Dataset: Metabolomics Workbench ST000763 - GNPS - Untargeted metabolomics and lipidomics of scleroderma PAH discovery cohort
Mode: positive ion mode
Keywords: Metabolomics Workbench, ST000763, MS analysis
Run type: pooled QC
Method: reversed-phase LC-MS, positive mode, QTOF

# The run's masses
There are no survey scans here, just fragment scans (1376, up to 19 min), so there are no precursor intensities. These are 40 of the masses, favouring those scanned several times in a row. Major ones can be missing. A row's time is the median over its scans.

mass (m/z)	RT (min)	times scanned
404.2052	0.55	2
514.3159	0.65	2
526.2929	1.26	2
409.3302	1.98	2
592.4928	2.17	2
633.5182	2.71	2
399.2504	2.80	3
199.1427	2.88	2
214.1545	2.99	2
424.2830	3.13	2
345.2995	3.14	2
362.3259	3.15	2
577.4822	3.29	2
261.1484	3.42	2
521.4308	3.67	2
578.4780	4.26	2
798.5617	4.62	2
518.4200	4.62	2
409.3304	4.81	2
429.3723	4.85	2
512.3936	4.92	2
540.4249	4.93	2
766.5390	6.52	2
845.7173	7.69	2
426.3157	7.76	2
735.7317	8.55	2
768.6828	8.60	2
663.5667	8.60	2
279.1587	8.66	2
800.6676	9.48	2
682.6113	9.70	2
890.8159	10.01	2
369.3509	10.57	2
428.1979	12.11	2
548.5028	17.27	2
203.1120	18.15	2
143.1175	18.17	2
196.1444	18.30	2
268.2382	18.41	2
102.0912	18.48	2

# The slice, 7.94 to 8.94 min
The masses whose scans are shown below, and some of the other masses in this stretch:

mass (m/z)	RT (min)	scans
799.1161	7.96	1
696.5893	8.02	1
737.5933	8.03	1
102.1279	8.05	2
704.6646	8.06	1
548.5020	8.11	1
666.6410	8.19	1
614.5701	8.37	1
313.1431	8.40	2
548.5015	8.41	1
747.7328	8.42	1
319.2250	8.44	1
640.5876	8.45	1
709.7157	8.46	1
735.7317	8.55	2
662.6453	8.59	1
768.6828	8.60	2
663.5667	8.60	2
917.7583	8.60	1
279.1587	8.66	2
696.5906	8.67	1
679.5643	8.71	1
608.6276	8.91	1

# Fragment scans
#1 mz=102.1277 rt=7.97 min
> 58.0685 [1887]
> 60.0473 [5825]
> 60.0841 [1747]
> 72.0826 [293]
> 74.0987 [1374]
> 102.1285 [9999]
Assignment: Tentative composition C6H16N+.

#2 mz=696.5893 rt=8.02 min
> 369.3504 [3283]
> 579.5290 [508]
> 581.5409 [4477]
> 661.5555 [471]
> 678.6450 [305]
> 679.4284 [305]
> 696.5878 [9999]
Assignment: Tentative composition C45H78NO4+.
Assigned peaks:
- 696.5878 precursor
- 661.5555 C45H73O3+ (loss of H2O + NH3)
- 369.3504 C27H45+

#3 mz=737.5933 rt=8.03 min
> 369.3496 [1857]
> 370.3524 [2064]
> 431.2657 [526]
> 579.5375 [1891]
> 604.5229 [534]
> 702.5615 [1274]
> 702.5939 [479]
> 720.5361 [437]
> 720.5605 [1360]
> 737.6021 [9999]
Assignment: Precursor loses H2O + NH3 to 702.5615. Formula: undetermined. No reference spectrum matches.

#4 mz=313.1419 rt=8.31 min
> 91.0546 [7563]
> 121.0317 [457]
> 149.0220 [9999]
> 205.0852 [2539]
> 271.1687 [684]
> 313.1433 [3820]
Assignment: The ion is C19H21O4+. Class: Benzene and substituted derivatives. A better scan would help confirm this.
Assigned peaks:
- 313.1433 precursor
- 205.0852 C12H13O3+ (loss of C7H8O)
- 91.0546 C7H7+

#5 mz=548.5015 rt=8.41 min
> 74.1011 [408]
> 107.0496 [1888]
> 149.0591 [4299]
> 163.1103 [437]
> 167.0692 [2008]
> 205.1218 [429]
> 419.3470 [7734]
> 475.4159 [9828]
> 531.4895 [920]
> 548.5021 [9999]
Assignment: [M+NH4]+ of C35H62O3; probably Irganox 1076, CCCCCCCCCCCCCCCCCCOC(=O)CCc1cc(C(C)(C)C)c(O)c(C(C)(C)C)c1 or a near isomer. Class: Fatty Acyls.
Assigned peaks:
- 548.5021 precursor
- 475.4159 C31H55O3+ (loss of C4H11N)
- 205.1218 C13H17O2+
- 149.0591 C9H9O2+
- 107.0496 C7H7O+
Candidates for C35H62O3 [M+NH4]+, with the chance of each:
- Irganox 1076, CCCCCCCCCCCCCCCCCCOC(=O)CCc1cc(C(C)(C)C)c(O)c(C(C)(C)C)c1 (0.38)
- octadecyl 3-(2,3-ditert-butyl-4-hydroxyphenyl)propanoate, CCCCCCCCCCCCCCCCCCOC(=O)CCc1ccc(O)c(C(C)(C)C)c1C(C)(C)C (0.03)
- none of these (0.59)

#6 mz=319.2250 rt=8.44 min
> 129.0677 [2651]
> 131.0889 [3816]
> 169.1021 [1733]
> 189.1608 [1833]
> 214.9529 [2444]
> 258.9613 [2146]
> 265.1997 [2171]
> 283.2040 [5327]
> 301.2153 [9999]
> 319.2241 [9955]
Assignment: Precursor loses H2O to 301.2153, 2 H2O to 283.2040. Formula: undetermined. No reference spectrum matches.

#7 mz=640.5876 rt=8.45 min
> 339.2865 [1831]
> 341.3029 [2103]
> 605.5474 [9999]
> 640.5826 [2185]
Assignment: Tentative composition C39H78NO5+. This ion alone may not settle the call.
Assigned peaks:
- 640.5826 precursor
- 605.5474 C39H73O4+ (loss of H2O + NH3)

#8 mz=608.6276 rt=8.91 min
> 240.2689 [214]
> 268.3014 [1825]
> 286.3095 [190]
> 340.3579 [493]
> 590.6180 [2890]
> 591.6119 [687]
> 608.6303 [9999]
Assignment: C40H82NO2+; most likely C40H81NO2 as [M+H]+. No structure assigned. Class: Fatty Acyls.
Assigned peaks:
- 608.6303 precursor
- 591.6119 C40H79O2+ (loss of NH3)
- 340.3579 C22H46NO+
- 286.3095 C18H40NO+
- 268.3014 C18H38N+
- 240.2689 C16H34N+

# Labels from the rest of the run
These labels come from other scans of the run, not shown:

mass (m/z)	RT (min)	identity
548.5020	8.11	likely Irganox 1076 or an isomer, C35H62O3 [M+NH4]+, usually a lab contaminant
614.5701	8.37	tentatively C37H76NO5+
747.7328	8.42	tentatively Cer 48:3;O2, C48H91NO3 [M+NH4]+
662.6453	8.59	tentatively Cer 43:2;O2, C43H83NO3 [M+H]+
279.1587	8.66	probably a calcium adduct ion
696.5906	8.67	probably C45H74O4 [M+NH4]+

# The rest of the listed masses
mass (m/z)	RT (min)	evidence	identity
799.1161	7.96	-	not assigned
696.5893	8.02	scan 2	tentatively C45H78NO4+
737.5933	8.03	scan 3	not assigned
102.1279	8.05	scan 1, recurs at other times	tentatively C6H16N+ (perhaps background, or a peak's tail)
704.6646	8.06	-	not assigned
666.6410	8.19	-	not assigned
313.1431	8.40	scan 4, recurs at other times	probably C19H21O4+ (perhaps background, or a peak's tail)
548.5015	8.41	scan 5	likely Irganox 1076 or an isomer, C35H62O3 [M+NH4]+, usually a lab contaminant
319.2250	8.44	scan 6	not assigned
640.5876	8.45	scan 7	tentatively C39H78NO5+
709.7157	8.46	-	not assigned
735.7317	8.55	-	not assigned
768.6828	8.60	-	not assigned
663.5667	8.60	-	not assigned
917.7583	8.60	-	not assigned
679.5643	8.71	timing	probably [M+H]+ of the molecule that gives 696.5906 (C45H74O4)
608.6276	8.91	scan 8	probably C40H81NO2 [M+H]+

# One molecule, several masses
- At 8.67 min, 2 masses probably come from one molecule, C45H74O4: 696.5906 [M+NH4]+ and 679.5643 [M+H]+.